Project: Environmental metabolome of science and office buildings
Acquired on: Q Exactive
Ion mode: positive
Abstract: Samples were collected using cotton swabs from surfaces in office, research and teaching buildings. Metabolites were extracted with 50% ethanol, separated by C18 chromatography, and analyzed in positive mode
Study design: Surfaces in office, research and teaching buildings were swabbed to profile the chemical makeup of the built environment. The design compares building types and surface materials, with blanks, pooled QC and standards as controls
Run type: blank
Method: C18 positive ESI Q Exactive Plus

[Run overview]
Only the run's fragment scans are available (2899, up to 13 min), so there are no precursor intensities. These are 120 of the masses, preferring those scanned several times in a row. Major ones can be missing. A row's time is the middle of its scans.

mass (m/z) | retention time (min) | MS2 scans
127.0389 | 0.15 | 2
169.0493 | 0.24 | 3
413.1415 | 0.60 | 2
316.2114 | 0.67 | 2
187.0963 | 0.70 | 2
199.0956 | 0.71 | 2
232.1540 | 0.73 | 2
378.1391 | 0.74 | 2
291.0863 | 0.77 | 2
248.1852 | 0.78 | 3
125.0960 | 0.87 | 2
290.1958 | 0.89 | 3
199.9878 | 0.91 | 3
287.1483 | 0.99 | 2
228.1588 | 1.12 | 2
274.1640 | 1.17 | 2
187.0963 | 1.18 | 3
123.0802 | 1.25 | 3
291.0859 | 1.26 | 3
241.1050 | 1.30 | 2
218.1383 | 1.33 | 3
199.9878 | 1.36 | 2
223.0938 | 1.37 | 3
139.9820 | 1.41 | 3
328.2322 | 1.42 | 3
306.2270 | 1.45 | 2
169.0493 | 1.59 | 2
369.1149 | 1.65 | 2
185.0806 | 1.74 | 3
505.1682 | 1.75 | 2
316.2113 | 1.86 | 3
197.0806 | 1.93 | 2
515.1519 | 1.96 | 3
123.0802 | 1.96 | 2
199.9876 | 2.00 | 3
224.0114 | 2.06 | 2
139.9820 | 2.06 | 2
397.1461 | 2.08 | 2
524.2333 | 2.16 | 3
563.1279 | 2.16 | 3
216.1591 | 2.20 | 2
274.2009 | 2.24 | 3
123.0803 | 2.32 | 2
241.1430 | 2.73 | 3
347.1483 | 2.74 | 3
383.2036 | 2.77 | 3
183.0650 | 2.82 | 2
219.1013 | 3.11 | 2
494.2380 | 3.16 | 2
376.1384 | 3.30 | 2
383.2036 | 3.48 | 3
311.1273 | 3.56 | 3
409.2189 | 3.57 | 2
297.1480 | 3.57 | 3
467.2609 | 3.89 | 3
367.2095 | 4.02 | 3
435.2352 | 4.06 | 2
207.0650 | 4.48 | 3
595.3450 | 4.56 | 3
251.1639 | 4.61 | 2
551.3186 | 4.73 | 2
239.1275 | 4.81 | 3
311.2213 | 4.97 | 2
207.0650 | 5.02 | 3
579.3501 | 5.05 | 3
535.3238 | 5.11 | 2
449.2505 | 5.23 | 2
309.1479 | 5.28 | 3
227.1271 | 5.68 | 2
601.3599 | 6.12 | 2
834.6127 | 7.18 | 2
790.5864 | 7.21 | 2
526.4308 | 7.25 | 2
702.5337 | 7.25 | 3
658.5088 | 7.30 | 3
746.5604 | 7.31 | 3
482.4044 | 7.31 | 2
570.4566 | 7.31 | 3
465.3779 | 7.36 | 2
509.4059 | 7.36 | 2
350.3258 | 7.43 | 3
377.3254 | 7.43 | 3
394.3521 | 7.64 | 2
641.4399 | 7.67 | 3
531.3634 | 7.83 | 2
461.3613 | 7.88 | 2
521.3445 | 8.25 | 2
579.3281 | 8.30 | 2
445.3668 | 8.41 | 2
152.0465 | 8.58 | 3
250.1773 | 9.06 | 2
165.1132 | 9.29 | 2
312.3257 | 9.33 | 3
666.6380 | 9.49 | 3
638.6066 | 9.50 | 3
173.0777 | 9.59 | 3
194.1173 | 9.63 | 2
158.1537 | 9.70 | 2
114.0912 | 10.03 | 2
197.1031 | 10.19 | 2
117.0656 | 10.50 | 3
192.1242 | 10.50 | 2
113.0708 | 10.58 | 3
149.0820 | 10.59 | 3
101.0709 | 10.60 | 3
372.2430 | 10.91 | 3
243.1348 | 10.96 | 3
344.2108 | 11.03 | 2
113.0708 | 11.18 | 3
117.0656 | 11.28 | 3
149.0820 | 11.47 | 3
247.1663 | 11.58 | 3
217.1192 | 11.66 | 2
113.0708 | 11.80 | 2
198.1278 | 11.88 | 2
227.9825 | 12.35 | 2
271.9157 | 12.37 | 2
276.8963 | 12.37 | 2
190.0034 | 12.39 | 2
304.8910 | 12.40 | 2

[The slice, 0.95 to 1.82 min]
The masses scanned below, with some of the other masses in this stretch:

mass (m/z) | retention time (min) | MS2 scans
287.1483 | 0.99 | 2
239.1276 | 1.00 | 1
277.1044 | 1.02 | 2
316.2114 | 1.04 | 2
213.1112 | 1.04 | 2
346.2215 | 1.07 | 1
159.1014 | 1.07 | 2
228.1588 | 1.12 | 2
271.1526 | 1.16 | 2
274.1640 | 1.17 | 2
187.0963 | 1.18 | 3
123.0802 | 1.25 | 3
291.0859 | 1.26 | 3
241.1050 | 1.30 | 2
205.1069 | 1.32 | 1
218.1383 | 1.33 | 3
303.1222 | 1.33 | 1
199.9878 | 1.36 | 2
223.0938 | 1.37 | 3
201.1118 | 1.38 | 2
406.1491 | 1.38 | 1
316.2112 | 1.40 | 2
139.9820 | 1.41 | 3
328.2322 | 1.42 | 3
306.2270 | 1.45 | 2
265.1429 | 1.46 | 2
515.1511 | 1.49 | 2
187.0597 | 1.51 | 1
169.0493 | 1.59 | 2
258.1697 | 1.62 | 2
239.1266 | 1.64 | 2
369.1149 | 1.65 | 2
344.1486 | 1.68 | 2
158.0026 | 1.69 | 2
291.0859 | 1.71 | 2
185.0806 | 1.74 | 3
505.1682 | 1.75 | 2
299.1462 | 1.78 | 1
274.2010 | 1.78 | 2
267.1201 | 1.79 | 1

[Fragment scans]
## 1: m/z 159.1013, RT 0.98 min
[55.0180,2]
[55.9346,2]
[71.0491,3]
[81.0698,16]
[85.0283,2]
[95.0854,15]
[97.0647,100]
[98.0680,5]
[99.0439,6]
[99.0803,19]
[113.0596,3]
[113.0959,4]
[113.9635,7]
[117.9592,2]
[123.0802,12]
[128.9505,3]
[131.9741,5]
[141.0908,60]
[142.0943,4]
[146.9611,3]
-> Likely formula C8H14O3 ([M+H]+, ion C8H15O3+). Confidence 0.96.
Annotated peaks: m/z 81.0698 C6H9+ loss of C2H6O3; m/z 95.0854 C7H11+ loss of CH2O2 + H2O; m/z 97.0647 C6H9O+ loss of C2H6O2; m/z 99.0439 C5H7O2+ loss of C3H8O; m/z 99.0803 C6H11O+ loss of C2H4O2; m/z 123.0802 C8H11O+ loss of 2 H2O; m/z 141.0908 C8H13O2+ loss of H2O

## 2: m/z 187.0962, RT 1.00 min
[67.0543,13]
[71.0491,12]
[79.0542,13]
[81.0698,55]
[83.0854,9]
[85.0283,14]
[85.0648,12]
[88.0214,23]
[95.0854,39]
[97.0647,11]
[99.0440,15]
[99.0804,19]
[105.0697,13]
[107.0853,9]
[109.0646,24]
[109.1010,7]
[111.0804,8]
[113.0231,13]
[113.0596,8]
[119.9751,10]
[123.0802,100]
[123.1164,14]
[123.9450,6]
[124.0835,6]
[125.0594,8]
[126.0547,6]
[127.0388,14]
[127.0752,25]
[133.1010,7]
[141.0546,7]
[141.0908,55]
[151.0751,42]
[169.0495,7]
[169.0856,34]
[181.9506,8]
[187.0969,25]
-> Likely formula C9H14O4 ([M+H]+, ion C9H15O4+). Confidence 0.94.
Annotated peaks: m/z 67.0543 C5H7+ loss of C4H8O4; m/z 71.0491 C4H7O+ loss of C5H8O3; m/z 79.0542 C6H7+ loss of C3H8O4; m/z 81.0698 C6H9+ loss of C3H6O4; m/z 83.0854 C6H11+ loss of C3H4O4; m/z 85.0283 C4H5O2+ loss of C5H10O2; m/z 85.0648 C5H9O+ loss of C4H6O3; m/z 95.0854 C7H11+ loss of C2H4O4; m/z 97.0647 C6H9O+ loss of C3H6O3; m/z 99.0440 C5H7O2+ loss of C4H8O2; m/z 99.0804 C6H11O+ loss of C3H4O3; m/z 105.0697 C8H9+; m/z 107.0853 C8H11+ loss of CH4O4; m/z 109.0646 C7H9O+ loss of C2H6O3; m/z 109.1010 C8H13+ loss of CH2O4; m/z 111.0804 C7H11O+ loss of C2H4O3; m/z 113.0231 C5H5O3+ loss of C4H10O; m/z 113.0596 C6H9O2+ loss of C3H6O2; m/z 123.0802 C8H11O+ loss of CH2O2 + H2O; m/z 125.0594 C7H9O2+ loss of C2H6O2; m/z 127.0388 C6H7O3+ loss of C3H8O; m/z 127.0752 C7H11O2+ loss of C2H4O2; m/z 141.0546 C7H9O3+ loss of C2H6O; m/z 141.0908 C8H13O2+ loss of CH2O2; m/z 151.0751 C9H11O2+ loss of 2 H2O; m/z 169.0856 C9H13O3+ loss of H2O; m/z 187.0969 C9H15O4+ (precursor)

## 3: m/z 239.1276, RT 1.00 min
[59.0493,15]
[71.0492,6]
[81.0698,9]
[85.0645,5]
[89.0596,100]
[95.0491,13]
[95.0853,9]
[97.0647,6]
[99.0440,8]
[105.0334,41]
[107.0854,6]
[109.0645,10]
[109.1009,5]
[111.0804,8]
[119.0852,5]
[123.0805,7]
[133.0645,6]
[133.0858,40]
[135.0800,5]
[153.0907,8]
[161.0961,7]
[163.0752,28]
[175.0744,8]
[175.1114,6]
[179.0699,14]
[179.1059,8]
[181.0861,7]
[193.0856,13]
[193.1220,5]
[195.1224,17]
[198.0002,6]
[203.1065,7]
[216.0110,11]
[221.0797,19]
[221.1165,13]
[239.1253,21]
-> Likely formula C13H18O4 ([M+H]+, ion C13H19O4+). Confidence 0.81.
Annotated peaks: m/z 59.0493 C3H7O+ loss of C10H12O3; m/z 71.0492 C4H7O+ loss of C9H12O3; m/z 81.0698 C6H9+ loss of C7H10O4; m/z 85.0645 C5H9O+ loss of C8H10O3; m/z 89.0596 C4H9O2+ loss of C9H10O2; m/z 95.0491 C6H7O+ loss of C7H12O3; m/z 95.0853 C7H11+ loss of C6H8O4; m/z 97.0647 C6H9O+ loss of C7H10O3; m/z 99.0440 C5H7O2+ loss of C8H12O2; m/z 105.0334 C7H5O+ loss of C6H14O3; m/z 107.0854 C8H11+ loss of C5H8O4; m/z 109.0645 C7H9O+ loss of C6H10O3; m/z 109.1009 C8H13+ loss of C5H6O4; m/z 111.0804 C7H11O+ loss of C6H8O3; m/z 119.0852 C9H11+ loss of C4H8O4; m/z 123.0805 C8H11O+ loss of C5H8O3; m/z 133.0645 C9H9O+ loss of C4H10O3; m/z 133.0858 C6H13O3+ loss of C7H6O; m/z 135.0800 C9H11O+ loss of C4H8O3; m/z 153.0907 C9H13O2+ loss of C4H6O2; m/z 161.0961 C11H13O+ loss of C2H6O3; m/z 163.0752 C10H11O2+ loss of C3H8O2; m/z 175.0744 C11H11O2+; m/z 175.1114 C12H15O+ loss of CH2O2 + H2O; m/z 179.0699 C10H11O3+ loss of C3H8O; m/z 179.1059 C11H15O2+ loss of C2H4O2; m/z 181.0861 C10H13O3+ loss of C3H6O; m/z 193.0856 C11H13O3+ loss of C2H6O; m/z 193.1220 C12H17O2+ loss of CH2O2; m/z 203.1065 C13H15O2+ loss of 2 H2O; m/z 221.1165 C13H17O3+ loss of H2O; m/z 239.1253 C13H19O4+ (precursor)

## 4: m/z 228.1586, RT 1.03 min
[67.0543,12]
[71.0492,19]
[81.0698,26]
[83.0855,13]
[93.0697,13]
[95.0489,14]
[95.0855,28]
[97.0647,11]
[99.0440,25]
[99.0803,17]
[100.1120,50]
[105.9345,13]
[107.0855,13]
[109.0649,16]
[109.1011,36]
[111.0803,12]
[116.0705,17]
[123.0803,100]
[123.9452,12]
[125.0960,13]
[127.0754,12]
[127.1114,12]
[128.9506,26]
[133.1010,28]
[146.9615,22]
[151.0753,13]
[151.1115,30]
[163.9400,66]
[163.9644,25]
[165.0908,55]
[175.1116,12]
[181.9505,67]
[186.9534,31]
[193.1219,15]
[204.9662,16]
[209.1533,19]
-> The ion is C12H22NO3+. Confidence 0.99.
Annotated peaks: m/z 67.0543 C5H7+ loss of C7H15NO3; m/z 71.0492 C4H7O+ loss of C8H15NO2; m/z 81.0698 C6H9+ loss of C6H13NO3; m/z 83.0855 C6H11+ loss of C6H11NO3; m/z 93.0697 C7H9+ loss of C5H13NO3; m/z 95.0489 C6H7O+ loss of C6H15NO2; m/z 95.0855 C7H11+ loss of C5H11NO3; m/z 97.0647 C6H9O+ loss of C6H13NO2; m/z 99.0440 C5H7O2+ loss of C7H15NO; m/z 99.0803 C6H11O+ loss of C6H11NO2; m/z 107.0855 C8H11+ loss of C4H11NO3; m/z 109.0649 C7H9O+ loss of C5H13NO2; m/z 109.1011 C8H13+ loss of C4H9NO3; m/z 111.0803 C7H11O+ loss of C5H11NO2; m/z 123.0803 C8H11O+ loss of C4H11NO2; m/z 125.0960 C8H13O+ loss of C4H9NO2; m/z 127.0754 C7H11O2+ loss of C5H11NO; m/z 127.1114 C8H15O+ loss of C4H7NO2; m/z 133.1010 C10H13+; m/z 151.0753 C9H11O2+; m/z 151.1115 C10H15O+ loss of C2H7NO2; m/z 165.0908 C10H13O2+; m/z 175.1116 C12H15O+ loss of 2 H2O + NH3; m/z 193.1219 C12H17O2+ loss of H2O + NH3

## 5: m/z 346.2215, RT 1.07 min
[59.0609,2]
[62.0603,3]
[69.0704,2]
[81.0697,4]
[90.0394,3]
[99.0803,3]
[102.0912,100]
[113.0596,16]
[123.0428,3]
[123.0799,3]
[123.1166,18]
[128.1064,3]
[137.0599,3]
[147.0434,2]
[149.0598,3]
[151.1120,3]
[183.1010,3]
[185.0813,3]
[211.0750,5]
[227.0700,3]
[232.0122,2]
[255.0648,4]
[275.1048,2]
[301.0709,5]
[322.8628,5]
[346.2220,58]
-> Ion formula probably C17H32NO6+. Confidence 0.66.
Annotated peaks: m/z 81.0697 C6H9+; m/z 102.0912 C5H12NO+; m/z 113.0596 C6H9O2+; m/z 123.1166 C9H15+; m/z 346.2220 C17H32NO6+ (precursor)

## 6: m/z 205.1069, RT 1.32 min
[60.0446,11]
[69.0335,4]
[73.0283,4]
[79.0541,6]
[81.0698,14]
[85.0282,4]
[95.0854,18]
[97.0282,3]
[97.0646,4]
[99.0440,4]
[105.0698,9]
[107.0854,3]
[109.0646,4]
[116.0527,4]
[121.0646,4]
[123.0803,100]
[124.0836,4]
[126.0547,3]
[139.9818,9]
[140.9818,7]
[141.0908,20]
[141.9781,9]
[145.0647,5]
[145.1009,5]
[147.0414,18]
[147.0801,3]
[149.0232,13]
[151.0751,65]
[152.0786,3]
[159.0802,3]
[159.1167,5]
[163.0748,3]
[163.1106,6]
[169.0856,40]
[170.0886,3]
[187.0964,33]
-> Likely formula C9H16O5 ([M+H]+, ion C9H17O5+). Confidence 0.99.
Annotated peaks: m/z 69.0335 C4H5O+ loss of C5H12O4; m/z 73.0283 C3H5O2+ loss of C6H12O3; m/z 79.0541 C6H7+; m/z 81.0698 C6H9+ loss of C3H8O5; m/z 85.0282 C4H5O2+ loss of C5H12O3; m/z 95.0854 C7H11+ loss of C2H6O5; m/z 99.0440 C5H7O2+ loss of C4H10O3; m/z 105.0698 C8H9+; m/z 121.0646 C8H9O+; m/z 123.0803 C8H11O+; m/z 141.0908 C8H13O2+ loss of CH2O2 + H2O; m/z 151.0751 C9H11O2+ loss of 3 H2O; m/z 169.0856 C9H13O3+ loss of 2 H2O; m/z 187.0964 C9H15O4+ loss of H2O

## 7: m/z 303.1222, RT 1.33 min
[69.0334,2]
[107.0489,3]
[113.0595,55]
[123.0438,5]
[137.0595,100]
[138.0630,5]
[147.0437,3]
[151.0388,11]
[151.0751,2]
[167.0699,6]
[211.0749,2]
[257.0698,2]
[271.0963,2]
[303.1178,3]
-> Likely formula C17H18O5 ([M+H]+, ion C17H19O5+). Confidence 0.95.
Annotated peaks: m/z 113.0595 C6H9O2+ loss of C11H10O3; m/z 123.0438 C7H7O2+ loss of C10H12O3; m/z 137.0595 C8H9O2+ loss of C9H10O3; m/z 151.0388 C8H7O3+ loss of C9H12O2; m/z 167.0699 C9H11O3+ loss of C8H8O2

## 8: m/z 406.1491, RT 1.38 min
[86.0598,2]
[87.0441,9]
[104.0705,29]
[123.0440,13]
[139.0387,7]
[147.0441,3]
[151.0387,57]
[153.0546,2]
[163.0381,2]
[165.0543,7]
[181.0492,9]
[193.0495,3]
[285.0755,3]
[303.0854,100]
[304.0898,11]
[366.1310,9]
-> Likely formula C20H23NO8 ([M+H]+, ion C20H24NO8+). Confidence 0.95.
Annotated peaks: m/z 87.0441 C4H7O2+; m/z 104.0705 C4H10NO2+; m/z 123.0440 C7H7O2+; m/z 139.0387 C7H7O3+; m/z 151.0387 C8H7O3+; m/z 165.0543 C9H9O3+; m/z 181.0492 C9H9O4+; m/z 303.0854 C16H15O6+ loss of C4H9NO2
Possible structures for C20H23NO8 [M+H]+ (probability): O=C(O)CCCNCc1c(O)cc(O)c2c1OC(c1ccc(O)c(O)c1)C(O)C2 (in silico) 0.20; not listed 0.80

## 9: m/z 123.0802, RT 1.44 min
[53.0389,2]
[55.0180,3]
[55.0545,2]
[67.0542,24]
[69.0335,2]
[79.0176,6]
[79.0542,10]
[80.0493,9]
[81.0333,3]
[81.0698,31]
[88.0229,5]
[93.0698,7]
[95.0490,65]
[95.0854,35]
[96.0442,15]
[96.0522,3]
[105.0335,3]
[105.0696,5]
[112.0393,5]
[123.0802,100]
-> The ion is C8H11O+. Confidence 1.00.
Annotated peaks: m/z 67.0542 C5H7+ loss of C3H4O; m/z 79.0176 C5H3O+ loss of C3H8; m/z 79.0542 C6H7+ loss of C2H4O; m/z 81.0698 C6H9+ loss of C2H2O; m/z 93.0698 C7H9+ loss of CH2O; m/z 95.0490 C6H7O+ loss of C2H4; m/z 95.0854 C7H11+ loss of CO; m/z 105.0696 C8H9+ loss of H2O; m/z 123.0802 C8H11O+ (precursor)

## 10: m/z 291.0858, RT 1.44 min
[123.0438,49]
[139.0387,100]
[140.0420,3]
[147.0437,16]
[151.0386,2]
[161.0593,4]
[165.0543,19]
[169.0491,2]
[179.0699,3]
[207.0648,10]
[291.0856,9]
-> epicatechin, C15H14O6, [M+H]+, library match (level 2). SMILES Oc1cc(O)c2c(c1)OC(c1ccc(O)c(O)c1)C(O)C2 Could also be 3`,4,4`,5,7-Pentahydroxyflavan (Oc1cc(O)c2c(c1)OC(c1ccc(O)c(O)c1)CC2O).
Annotated peaks: m/z 123.0438 C7H7O2+ loss of C8H8O4; m/z 139.0387 C7H7O3+ loss of C8H8O3; m/z 147.0437 C9H7O2+ loss of C6H8O4; m/z 151.0386 C8H7O3+ loss of C7H8O3; m/z 161.0593 C10H9O2+ loss of C5H6O4; m/z 165.0543 C9H9O3+ loss of C6H6O3; m/z 169.0491 C8H9O4+ loss of C7H6O2; m/z 179.0699 C10H11O3+ loss of C5H4O3; m/z 207.0648 C11H11O4+ loss of C4H4O2; m/z 291.0856 C15H15O6+ (precursor)

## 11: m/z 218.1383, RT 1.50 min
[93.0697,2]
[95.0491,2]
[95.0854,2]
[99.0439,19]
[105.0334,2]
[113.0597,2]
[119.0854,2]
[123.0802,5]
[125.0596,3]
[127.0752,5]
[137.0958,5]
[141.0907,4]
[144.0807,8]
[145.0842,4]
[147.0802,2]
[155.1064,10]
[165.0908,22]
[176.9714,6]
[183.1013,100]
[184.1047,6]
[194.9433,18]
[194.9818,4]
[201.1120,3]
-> Likely formula C10H16O4 ([M+NH4]+, ion C10H20NO4+). Confidence 0.99.
Annotated peaks: m/z 99.0439 C5H7O2+ loss of C5H13NO2; m/z 123.0802 C8H11O+; m/z 127.0752 C7H11O2+ loss of C3H9NO2; m/z 137.0958 C9H13O+; m/z 155.1064 C9H15O2+ loss of CH5NO2; m/z 165.0908 C10H13O2+ loss of 2 H2O + NH3; m/z 183.1013 C10H15O3+ loss of H2O + NH3

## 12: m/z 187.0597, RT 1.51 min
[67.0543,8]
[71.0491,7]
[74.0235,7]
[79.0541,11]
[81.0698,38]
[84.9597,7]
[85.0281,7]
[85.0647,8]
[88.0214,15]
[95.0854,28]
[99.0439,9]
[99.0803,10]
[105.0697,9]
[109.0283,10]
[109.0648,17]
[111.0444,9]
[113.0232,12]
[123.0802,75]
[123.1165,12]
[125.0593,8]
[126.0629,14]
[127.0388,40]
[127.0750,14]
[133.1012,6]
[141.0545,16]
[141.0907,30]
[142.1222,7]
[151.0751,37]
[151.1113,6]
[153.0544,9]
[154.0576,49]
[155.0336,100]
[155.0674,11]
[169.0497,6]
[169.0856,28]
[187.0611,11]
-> Likely formula C8H10O5 ([M+H]+, ion C8H11O5+). Confidence 0.80.
Annotated peaks: m/z 67.0543 C5H7+ loss of C3H4O5; m/z 71.0491 C4H7O+ loss of C4H4O4; m/z 79.0541 C6H7+ loss of C2H4O5; m/z 81.0698 C6H9+ loss of C2H2O5; m/z 85.0281 C4H5O2+ loss of C4H6O3; m/z 85.0647 C5H9O+ loss of C3H2O4; m/z 99.0439 C5H7O2+ loss of C3H4O3; m/z 99.0803 C6H11O+ loss of C2O4; m/z 109.0283 C6H5O2+ loss of C2H6O3; m/z 109.0648 C7H9O+ loss of CH2O4; m/z 111.0444 C6H7O2+ loss of C2H4O3; m/z 113.0232 C5H5O3+ loss of C3H6O2; m/z 125.0593 C7H9O2+ loss of CH2O3; m/z 127.0388 C6H7O3+ loss of C2H4O2; m/z 141.0545 C7H9O3+ loss of CH2O2; m/z 155.0336 C7H7O4+ loss of CH4O; m/z 169.0497 C8H9O4+ loss of H2O; m/z 187.0611 C8H11O5+ (precursor)
Possible structures for C8H10O5 [M+H]+ (probability): methyl 2-(3-methoxy-5-oxo-2H-furan-2-yl)acetate, COC(=O)CC1OC(=O)C=C1OC 0.18; not listed 0.82

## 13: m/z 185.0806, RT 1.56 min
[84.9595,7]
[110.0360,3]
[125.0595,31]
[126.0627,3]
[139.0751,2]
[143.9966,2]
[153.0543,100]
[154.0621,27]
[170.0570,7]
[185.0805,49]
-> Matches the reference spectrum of 3,4,5-Trimethoxyphenol. Formula C9H12O4, ion [M+H]+, structure COc1cc(O)cc(OC)c1OC.
Annotated peaks: m/z 125.0595 C7H9O2+ loss of C2H4O2; m/z 153.0543 C8H9O3+ loss of CH4O; m/z 154.0621 C8H10O3+•; m/z 185.0805 C9H13O4+ (precursor)

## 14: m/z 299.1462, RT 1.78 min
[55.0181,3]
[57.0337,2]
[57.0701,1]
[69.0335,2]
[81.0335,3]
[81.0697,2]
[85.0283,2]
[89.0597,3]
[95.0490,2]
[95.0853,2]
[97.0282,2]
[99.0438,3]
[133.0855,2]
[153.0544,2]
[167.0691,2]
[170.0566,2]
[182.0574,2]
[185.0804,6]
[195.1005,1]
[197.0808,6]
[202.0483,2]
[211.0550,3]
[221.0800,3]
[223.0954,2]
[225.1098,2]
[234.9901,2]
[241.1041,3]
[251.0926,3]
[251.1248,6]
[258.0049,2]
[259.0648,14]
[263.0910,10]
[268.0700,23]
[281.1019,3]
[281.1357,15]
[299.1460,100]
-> Ion formula probably C13H24NaO6+. This scan alone may not settle the call.

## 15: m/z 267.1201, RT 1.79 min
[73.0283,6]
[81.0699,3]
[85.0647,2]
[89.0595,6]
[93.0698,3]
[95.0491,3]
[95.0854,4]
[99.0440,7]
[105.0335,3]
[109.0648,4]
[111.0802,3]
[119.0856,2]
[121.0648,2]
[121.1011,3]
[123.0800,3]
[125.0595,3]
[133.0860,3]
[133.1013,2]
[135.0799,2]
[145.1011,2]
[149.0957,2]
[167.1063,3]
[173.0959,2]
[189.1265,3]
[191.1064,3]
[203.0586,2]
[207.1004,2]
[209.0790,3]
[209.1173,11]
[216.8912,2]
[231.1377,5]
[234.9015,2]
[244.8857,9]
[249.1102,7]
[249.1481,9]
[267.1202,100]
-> Likely formula C12H20O5 ([M+Na]+, ion C12H20NaO5+). This scan alone may not settle the call. Confidence 0.75.
Annotated peaks: m/z 73.0283 C3H5O2+ loss of C9H15NaO3; m/z 81.0699 C6H9+ loss of C6H11NaO5; m/z 85.0647 C5H9O+ loss of C7H11NaO4; m/z 89.0595 C4H9O2+ loss of C8H11NaO3; m/z 93.0698 C7H9+ loss of C5H11NaO5; m/z 95.0491 C6H7O+ loss of C6H13NaO4; m/z 95.0854 C7H11+ loss of C5H9NaO5; m/z 99.0440 C5H7O2+ loss of C7H13NaO3; m/z 105.0335 C7H5O+; m/z 109.0648 C7H9O+ loss of C5H11NaO4; m/z 111.0802 C7H11O+ loss of C5H9NaO4; m/z 119.0856 C9H11+; m/z 121.0648 C8H9O+; m/z 121.1011 C9H13+ loss of C3H7NaO5; m/z 123.0800 C8H11O+ loss of C4H9NaO4; m/z 125.0595 C7H9O2+ loss of C5H11NaO3; m/z 133.0860 C6H13O3+ loss of C6H7NaO2; m/z 133.1013 C10H13+; m/z 135.0799 C9H11O+; m/z 145.1011 C11H13+; m/z 149.0957 C10H13O+; m/z 167.1063 C10H15O2+ loss of C2H5NaO3; m/z 173.0959 C12H13O+; m/z 191.1064 C12H15O2+; m/z 207.1004 C12H15O3+; m/z 209.0790 C9H14NaO4+ loss of C3H6O; m/z 209.1173 C12H17O3+; m/z 249.1102 C12H18NaO4+ loss of H2O; m/z 267.1202 C12H20NaO5+ (precursor)

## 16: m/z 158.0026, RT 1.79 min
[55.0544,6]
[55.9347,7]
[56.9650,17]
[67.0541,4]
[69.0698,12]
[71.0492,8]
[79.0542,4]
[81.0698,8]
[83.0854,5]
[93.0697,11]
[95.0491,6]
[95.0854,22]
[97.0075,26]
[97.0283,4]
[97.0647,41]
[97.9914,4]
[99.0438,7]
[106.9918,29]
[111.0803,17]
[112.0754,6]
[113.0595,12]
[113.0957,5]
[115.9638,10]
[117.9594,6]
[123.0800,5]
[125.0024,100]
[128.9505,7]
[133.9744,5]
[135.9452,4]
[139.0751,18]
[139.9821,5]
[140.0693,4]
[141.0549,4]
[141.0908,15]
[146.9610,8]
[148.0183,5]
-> No annotation.

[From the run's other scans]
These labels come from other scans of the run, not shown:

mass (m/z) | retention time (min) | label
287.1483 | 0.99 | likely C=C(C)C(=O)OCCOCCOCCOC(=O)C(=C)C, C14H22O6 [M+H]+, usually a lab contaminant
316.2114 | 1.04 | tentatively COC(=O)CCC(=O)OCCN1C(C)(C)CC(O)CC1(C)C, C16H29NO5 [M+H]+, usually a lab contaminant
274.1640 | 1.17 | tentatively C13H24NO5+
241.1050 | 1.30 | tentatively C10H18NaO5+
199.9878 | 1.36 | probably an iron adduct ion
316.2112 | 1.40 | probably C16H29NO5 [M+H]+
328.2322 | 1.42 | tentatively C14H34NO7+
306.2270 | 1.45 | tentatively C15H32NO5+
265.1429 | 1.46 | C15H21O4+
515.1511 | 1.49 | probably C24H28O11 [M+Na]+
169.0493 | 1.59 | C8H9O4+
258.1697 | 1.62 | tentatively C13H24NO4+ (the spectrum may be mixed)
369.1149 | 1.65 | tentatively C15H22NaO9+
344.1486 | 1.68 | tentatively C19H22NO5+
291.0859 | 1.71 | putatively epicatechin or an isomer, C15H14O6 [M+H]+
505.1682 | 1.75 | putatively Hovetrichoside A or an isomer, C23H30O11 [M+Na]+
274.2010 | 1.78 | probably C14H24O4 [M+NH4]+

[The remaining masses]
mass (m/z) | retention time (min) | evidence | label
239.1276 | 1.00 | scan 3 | probably C13H18O4 [M+H]+
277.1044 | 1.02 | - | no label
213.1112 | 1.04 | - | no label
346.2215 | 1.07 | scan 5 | tentatively C17H32NO6+
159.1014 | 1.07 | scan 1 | probably C8H14O3 [M+H]+
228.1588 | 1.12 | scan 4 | C12H22NO3+
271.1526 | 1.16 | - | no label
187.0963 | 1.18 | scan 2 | probably C9H14O4 [M+H]+
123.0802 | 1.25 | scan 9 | C8H11O+
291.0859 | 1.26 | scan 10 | putatively epicatechin or an isomer, C15H14O6 [M+H]+
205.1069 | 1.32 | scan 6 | probably C9H16O5 [M+H]+
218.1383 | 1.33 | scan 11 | probably C10H16O4 [M+NH4]+
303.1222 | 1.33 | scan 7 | probably C17H18O5 [M+H]+
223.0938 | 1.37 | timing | probably [M+Na]+ of the molecule that gives 218.1383 (C10H16O4)
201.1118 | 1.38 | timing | probably [M+H]+ of the molecule that gives 218.1383 (C10H16O4)
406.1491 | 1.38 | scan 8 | probably C20H23NO8 [M+H]+
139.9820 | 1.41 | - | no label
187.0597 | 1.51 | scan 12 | probably C8H10O5 [M+H]+
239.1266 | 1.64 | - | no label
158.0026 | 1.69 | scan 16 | no label
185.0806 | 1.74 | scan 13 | putatively 3,4,5-Trimethoxyphenol, C9H12O4 [M+H]+
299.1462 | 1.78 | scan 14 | tentatively C13H24NaO6+
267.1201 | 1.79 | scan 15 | probably C12H20O5 [M+Na]+

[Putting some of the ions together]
- At 1.33 min, 3 masses probably come from one molecule, C10H16O4: 218.1383 [M+NH4]+, 201.1118 [M+H]+ and 223.0938 [M+Na]+.